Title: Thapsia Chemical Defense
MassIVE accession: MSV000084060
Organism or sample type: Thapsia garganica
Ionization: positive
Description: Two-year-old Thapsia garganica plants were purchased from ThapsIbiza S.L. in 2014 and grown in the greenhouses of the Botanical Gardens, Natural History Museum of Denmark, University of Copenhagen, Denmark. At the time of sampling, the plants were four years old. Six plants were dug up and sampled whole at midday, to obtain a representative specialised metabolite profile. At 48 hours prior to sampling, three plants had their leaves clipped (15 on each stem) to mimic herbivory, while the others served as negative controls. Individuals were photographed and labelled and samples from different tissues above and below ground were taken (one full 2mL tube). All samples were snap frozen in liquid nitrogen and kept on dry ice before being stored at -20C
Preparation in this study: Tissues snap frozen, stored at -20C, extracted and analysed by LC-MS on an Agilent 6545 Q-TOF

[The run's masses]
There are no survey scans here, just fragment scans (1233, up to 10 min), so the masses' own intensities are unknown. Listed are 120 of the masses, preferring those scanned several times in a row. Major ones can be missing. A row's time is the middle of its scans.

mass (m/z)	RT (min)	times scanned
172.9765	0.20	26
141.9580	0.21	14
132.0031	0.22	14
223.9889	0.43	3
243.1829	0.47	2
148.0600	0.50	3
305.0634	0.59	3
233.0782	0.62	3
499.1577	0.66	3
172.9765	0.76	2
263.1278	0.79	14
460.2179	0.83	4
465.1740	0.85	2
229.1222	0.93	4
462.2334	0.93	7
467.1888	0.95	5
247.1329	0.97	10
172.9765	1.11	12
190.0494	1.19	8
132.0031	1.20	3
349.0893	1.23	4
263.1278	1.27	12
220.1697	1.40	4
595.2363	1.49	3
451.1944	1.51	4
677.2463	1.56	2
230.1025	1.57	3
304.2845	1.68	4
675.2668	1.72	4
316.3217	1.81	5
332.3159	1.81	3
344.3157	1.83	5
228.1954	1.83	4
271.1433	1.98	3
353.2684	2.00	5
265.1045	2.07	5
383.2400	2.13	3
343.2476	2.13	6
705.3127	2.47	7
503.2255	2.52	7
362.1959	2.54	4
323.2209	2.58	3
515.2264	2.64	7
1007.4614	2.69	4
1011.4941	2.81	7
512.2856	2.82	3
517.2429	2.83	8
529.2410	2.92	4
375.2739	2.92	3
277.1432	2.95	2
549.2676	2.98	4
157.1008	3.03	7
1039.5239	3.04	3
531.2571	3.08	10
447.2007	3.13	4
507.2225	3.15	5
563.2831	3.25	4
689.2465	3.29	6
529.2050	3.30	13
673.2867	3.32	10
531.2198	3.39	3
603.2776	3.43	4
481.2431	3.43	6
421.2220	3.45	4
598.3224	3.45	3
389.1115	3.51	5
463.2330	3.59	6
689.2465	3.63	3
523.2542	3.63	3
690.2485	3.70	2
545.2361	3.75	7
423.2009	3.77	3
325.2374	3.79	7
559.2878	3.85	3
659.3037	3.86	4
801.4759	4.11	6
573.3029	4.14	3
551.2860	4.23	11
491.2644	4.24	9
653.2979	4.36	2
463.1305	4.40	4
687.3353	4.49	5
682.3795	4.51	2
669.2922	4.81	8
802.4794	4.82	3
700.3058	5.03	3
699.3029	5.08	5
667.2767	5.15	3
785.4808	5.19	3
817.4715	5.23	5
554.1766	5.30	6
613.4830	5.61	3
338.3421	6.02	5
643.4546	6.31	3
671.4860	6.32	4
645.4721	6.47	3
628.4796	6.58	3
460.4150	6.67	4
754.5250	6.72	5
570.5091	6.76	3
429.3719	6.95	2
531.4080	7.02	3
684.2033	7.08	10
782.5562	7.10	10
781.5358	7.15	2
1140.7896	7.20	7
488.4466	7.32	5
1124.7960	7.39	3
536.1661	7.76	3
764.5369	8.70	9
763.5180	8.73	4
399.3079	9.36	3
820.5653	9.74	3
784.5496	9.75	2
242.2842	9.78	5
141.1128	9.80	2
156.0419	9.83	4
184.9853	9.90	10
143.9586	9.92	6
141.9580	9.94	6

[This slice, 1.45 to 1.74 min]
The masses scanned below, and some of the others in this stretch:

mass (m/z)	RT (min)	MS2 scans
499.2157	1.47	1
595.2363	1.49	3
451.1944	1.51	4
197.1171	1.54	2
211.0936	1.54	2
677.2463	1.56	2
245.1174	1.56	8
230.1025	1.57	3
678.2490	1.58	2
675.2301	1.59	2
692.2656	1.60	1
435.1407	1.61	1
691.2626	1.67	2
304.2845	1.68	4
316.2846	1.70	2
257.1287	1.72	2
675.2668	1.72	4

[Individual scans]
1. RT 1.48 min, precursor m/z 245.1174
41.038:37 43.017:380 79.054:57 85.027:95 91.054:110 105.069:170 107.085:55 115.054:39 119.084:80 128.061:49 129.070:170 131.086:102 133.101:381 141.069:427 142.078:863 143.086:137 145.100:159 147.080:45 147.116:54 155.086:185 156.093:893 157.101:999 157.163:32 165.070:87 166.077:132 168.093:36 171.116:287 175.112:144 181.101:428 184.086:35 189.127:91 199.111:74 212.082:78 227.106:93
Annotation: Composition C15H17O3+; not identified further. Estimated probability 1.00.
Peak assignments:
43.017 C2H3O+
79.054 C6H7+
85.027 C4H5O2+
91.054 C7H7+
105.069 C8H9+
107.085 C8H11+
119.084 C9H11+
129.070 C10H9+
131.086 C10H11+
133.101 C10H13+
141.069 C11H9+
142.078 C11H10+•
143.086 C11H11+
145.100 C11H13+
147.080 C10H11O+
147.116 C11H15+
155.086 C12H11+
156.093 C12H12+•
157.101 C12H13+
165.070 C13H9+
166.077 C13H10+•
171.116 C13H15+
175.112 C12H15O+
181.101 C14H13+
189.127 C13H17O+
199.111 C14H15O+
227.106 C15H15O2+

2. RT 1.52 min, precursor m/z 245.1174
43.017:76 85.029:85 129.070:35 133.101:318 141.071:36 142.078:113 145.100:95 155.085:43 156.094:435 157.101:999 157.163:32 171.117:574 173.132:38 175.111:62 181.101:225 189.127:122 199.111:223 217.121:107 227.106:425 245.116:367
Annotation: Composition C15H17O3+; not identified further. Estimated probability 1.00.
Peak assignments:
43.017 C2H3O+
85.029 C4H5O2+
133.101 C10H13+
142.078 C11H10+•
145.100 C11H13+
155.085 C12H11+
156.094 C12H12+•
157.101 C12H13+
171.117 C13H15+
175.111 C12H15O+
181.101 C14H13+
189.127 C13H17O+
199.111 C14H15O+
217.121 C14H17O2+
227.106 C15H15O2+
245.116 C15H17O3+ precursor

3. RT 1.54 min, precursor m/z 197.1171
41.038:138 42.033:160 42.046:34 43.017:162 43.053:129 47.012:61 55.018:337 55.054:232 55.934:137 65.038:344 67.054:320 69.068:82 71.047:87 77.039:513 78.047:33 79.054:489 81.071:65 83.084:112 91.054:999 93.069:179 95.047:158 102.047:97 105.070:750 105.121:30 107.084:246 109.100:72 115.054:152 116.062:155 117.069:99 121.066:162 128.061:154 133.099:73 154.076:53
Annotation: Ion C11H17O3+, likely [M+H]+ of C11H16O3; structure open. Estimated probability 0.89.
Peak assignments:
41.038 C3H5+
43.017 C2H3O+
43.053 C3H7+
47.012 CH3O2+
55.018 C3H3O+
55.054 C4H7+
65.038 C5H5+
67.054 C5H7+
77.039 C6H5+
79.054 C6H7+
91.054 C7H7+
93.069 C7H9+
105.070 C8H9+
109.100 C8H13+
115.054 C9H7+
116.062 C9H8+•
117.069 C9H9+
121.066 C8H9O+
128.061 C10H8+•
Structure candidates for C11H16O3 [M+H]+, most likely first:
Loliolide, CC1(C)CC(O)CC2(C)OC(=O)C=C12: 0.14
none of these: 0.86

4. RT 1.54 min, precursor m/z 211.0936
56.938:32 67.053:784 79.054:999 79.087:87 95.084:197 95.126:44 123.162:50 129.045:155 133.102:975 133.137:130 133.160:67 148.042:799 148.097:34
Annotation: Best ion formula, uncertain: C9H16NaO4+. A better scan would help confirm this. Much of the strong signal is not assigned to this ion.

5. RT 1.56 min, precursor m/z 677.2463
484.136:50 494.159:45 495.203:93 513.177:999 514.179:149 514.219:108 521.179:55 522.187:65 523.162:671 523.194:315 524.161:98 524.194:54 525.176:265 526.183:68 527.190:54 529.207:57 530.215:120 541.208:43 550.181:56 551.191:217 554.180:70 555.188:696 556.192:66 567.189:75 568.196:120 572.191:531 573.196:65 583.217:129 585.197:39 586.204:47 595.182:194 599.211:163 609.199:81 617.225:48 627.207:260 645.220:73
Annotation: Tentative formulas, best first: C33H41O15+ 0.31. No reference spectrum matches.

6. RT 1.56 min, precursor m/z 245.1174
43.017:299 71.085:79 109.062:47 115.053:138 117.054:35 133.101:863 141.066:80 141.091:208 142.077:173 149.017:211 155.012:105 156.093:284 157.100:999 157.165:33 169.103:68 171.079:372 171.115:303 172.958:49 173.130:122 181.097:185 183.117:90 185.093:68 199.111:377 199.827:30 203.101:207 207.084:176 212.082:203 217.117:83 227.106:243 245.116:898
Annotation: Composition C15H17O3+; not identified further. Estimated probability 0.99.
Peak assignments:
43.017 C2H3O+
71.085 C5H11+
133.101 C10H13+
141.091 C8H13O2+
142.077 C11H10+•
156.093 C12H12+•
157.100 C12H13+
183.117 C14H15+
199.111 C14H15O+
212.082 C14H12O2+•
227.106 C15H15O2+
245.116 C15H17O3+ precursor

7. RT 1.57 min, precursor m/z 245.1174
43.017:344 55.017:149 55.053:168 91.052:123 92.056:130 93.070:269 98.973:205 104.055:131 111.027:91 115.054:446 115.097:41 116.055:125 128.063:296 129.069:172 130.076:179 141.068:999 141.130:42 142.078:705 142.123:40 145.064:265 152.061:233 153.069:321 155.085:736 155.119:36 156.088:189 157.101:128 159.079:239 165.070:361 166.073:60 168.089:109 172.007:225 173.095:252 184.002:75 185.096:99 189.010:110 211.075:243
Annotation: Ion C15H17O3+, likely [M+H]+ of C15H16O3; structure open. Estimated probability 0.84.
Peak assignments:
43.017 C2H3O+
55.017 C3H3O+
55.053 C4H7+
93.070 C7H9+
115.054 C9H7+
128.063 C10H8+•
129.069 C10H9+
142.078 C11H10+•
145.064 C10H9O+
152.061 C12H8+•
153.069 C12H9+
155.085 C12H11+
157.101 C12H13+
165.070 C13H9+
173.095 C12H13O+
185.096 C13H13O+
211.075 C14H11O2+

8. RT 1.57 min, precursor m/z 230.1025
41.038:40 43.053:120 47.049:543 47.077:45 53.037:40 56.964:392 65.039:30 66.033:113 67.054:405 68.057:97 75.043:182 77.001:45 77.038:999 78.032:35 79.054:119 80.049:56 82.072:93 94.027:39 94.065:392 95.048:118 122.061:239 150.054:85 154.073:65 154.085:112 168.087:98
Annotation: Ion C10H16NO5+, likely [M+H]+ of C10H15NO5; structure open. Estimated probability 0.77.
Peak assignments:
41.038 C3H5+
43.053 C3H7+
47.049 C2H7O+
66.033 C4H4N+
67.054 C5H7+
75.043 C3H7O2+
77.038 C6H5+
79.054 C6H7+
80.049 C5H6N+
94.065 C6H8N+
95.048 C6H7O+
122.061 C7H8NO+
150.054 C8H8NO2+
154.085 C8H12NO2+

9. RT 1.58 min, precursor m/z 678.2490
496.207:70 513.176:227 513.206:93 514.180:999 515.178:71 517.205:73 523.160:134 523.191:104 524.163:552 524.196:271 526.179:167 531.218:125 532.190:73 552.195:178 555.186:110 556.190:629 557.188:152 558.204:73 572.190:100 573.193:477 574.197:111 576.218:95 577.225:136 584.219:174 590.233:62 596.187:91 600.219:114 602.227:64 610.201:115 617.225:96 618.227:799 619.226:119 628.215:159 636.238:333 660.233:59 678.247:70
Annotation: Precursor loses C2H2O to 636.238, C2H4O2 to 618.227. No formula scored well. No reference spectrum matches.

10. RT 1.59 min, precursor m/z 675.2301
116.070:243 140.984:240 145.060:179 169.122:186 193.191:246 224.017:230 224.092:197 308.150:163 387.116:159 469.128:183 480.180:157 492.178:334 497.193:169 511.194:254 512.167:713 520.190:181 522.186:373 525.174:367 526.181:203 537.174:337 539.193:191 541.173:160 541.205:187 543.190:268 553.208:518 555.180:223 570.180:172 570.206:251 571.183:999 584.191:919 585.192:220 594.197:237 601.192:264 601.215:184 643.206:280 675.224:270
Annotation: Precursor loses CH4O to 643.206, C5H8O4 to 543.190. Small ions: 145.060 C5H9N2O3+, 116.070 C5H10NO2+. No formula scored well. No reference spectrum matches.

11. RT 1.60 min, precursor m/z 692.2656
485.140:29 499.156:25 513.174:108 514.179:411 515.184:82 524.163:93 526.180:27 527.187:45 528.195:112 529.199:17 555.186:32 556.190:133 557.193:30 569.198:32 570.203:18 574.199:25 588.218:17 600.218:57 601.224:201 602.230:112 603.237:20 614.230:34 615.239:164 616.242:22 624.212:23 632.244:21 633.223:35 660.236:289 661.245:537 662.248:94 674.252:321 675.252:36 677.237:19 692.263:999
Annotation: Precursor loses H2O to 674.252, CH4O to 660.236. Tentative formulas, best first: C32H42N3O14+ 0.21. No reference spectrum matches.

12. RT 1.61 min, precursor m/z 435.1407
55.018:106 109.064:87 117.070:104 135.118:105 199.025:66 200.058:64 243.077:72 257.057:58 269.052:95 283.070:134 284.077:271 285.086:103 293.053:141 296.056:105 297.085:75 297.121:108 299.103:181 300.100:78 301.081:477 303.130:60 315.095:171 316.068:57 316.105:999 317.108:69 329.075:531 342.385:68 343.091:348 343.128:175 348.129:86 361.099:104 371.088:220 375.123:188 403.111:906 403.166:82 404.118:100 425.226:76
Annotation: Small ions: 117.070 C9H9+, 55.018 C3H3O+. No formula scored well. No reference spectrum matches.

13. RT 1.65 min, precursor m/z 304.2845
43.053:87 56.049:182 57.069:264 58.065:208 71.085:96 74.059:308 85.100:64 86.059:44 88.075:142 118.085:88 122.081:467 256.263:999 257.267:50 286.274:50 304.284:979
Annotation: [M+H]+ of C17H37NO3; a weak lead is N,N-bis(2-hydroxyethyl)tridecan-1-amine oxide, CCCCCCCCCCCCC[N+]([O-])(CCO)CCO or something close to it. Estimated probability 0.55.
Peak assignments:
43.053 C3H7+
56.049 C3H6N+
57.069 C4H9+
58.065 C3H8N+
71.085 C5H11+
74.059 C3H8NO+
85.100 C6H13+
86.059 C4H8NO+
88.075 C4H10NO+
118.085 C5H12NO2+
122.081 C4H12NO3+
256.263 C16H34NO+
286.274 C17H36NO2+
304.284 C17H38NO3+ precursor

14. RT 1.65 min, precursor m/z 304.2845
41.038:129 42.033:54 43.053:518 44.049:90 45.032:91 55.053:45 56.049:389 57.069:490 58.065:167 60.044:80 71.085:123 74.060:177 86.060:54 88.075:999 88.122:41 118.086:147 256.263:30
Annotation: Composition C17H38NO3+; not identified further. Estimated probability 0.98.
Peak assignments:
41.038 C3H5+
42.033 C2H4N+
43.053 C3H7+
44.049 C2H6N+
45.032 C2H5O+
55.053 C4H7+
56.049 C3H6N+
57.069 C4H9+
58.065 C3H8N+
60.044 C2H6NO+
71.085 C5H11+
74.060 C3H8NO+
86.060 C4H8NO+
88.075 C4H10NO+
118.086 C5H12NO2+
Structure candidates, most likely first:
dodecyl-bis(2-hydroxyethyl)-(hydroxymethyl)azanium, CCCCCCCCCCCC[N+](CO)(CCO)CCO as [M]+: 0.18
N,N-bis(2-hydroxyethyl)tridecan-1-amine oxide, CCCCCCCCCCCCC[N+]([O-])(CCO)CCO as [M+H]+: 0.05
CCCCCCCCCCCCO[N+](C)(CCO)CCO as [M]+ (in silico): 0.04
none of these: 0.73

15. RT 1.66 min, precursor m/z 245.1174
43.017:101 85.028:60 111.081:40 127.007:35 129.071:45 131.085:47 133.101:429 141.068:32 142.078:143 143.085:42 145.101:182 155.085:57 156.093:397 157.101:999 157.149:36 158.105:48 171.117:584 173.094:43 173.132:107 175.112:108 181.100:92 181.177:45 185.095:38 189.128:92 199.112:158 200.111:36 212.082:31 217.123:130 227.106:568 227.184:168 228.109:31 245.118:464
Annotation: Composition C15H17O3+; not identified further. Estimated probability 1.00.
Peak assignments:
43.017 C2H3O+
85.028 C4H5O2+
111.081 C7H11O+
129.071 C10H9+
131.085 C10H11+
133.101 C10H13+
142.078 C11H10+•
143.085 C11H11+
145.101 C11H13+
155.085 C12H11+
156.093 C12H12+•
157.101 C12H13+
171.117 C13H15+
173.132 C13H17+
175.112 C12H15O+
181.100 C14H13+
189.128 C13H17O+
199.112 C14H15O+
217.123 C14H17O2+
227.106 C15H15O2+
245.118 C15H17O3+ precursor

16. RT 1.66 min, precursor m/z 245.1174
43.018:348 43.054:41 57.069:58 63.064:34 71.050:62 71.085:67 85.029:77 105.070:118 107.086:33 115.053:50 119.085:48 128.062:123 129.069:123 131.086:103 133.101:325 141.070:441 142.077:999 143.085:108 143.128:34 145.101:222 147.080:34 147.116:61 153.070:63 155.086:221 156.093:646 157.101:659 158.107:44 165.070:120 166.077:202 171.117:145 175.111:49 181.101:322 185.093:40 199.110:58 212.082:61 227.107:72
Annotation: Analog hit: Pterosin A | Cc1cc2c(c(C)c1CCO)C(=O)C(C)(CO)C2 | [M+H]+ | delta -4.0313 | -H4. Ion C15H17O3+, neutral C15H16O3. The scaffold is a hypothesis.
Peak assignments:
105.070 C8H9+
115.053 C9H7+
119.085 C9H11+
128.062 C10H8+•
129.069 C10H9+
131.086 C10H11+
133.101 C10H13+
141.070 C11H9+
142.077 C11H10+•
143.085 C11H11+
145.101 C11H13+
153.070 C12H9+
155.086 C12H11+
156.093 C12H12+•
157.101 C12H13+
165.070 C13H9+
166.077 C13H10+•
171.117 C13H15+
181.101 C14H13+

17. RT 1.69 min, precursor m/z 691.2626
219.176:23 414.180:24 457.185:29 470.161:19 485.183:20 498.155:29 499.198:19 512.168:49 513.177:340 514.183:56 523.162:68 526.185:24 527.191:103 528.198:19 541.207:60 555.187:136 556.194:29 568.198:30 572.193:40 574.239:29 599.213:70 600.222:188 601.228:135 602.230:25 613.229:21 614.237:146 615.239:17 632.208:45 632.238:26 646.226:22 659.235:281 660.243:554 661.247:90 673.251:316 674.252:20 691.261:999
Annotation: Precursor loses H2O to 673.251, CH4O to 659.235. Tentative formulas, best first: C38H40N2NaO9+ 0.53; C31H47O15S+ 0.15. The first would be C38H40N2O9 as [M+Na]+. Under C38H40N2NaO9+: assigned ions: 673.251 C38H38N2NaO8+, 659.235 C37H36N2NaO8+, 513.177 C31H26N2NaO4+, 498.155 C29H24NO7+, 414.180 C28H25NNaO+, 219.176 C15H23O+. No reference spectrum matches.

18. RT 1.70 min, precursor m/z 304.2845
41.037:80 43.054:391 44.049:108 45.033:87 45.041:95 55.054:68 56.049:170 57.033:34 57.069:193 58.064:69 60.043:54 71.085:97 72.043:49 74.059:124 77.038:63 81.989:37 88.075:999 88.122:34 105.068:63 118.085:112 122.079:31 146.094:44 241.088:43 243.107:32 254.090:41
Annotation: Composition C17H38NO3+; not identified further. Estimated probability 0.98. Class: Organonitrogen compounds.
Peak assignments:
43.054 C3H7+
44.049 C2H6N+
45.033 C2H5O+
55.054 C4H7+
56.049 C3H6N+
57.069 C4H9+
58.064 C3H8N+
71.085 C5H11+
72.043 C3H6NO+
74.059 C3H8NO+
77.038 C6H5+
88.075 C4H10NO+
118.085 C5H12NO2+
Structure candidates, most likely first:
dodecyl-bis(2-hydroxyethyl)-(hydroxymethyl)azanium, CCCCCCCCCCCC[N+](CO)(CCO)CCO as [M]+: 0.18
N,N-bis(2-hydroxyethyl)tridecan-1-amine oxide, CCCCCCCCCCCCC[N+]([O-])(CCO)CCO as [M+H]+: 0.05
CCCCCCCCCCCCO[N+](C)(CCO)CCO as [M]+ (in silico): 0.04
none of these: 0.73

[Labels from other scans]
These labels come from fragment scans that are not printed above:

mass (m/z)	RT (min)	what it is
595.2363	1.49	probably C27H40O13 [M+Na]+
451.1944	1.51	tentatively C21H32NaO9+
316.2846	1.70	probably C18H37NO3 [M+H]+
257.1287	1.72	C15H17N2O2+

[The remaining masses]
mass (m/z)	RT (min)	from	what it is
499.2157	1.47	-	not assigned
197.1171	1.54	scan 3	probably C11H16O3 [M+H]+
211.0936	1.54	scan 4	tentatively C9H16NaO4+ (the spectrum may be mixed)
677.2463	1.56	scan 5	not assigned
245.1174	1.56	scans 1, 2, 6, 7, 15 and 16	probably C15H16O3 [M+H]+
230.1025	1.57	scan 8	probably C10H15NO5 [M+H]+
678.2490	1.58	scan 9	not assigned
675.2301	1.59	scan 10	not assigned
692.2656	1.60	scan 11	not assigned
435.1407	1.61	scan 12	not assigned
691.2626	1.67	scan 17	not assigned
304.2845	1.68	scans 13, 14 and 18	tentatively N,N-bis(2-hydroxyethyl)tridecan-1-amine oxide or an isomer, C17H37NO3 [M+H]+, usually a lab contaminant
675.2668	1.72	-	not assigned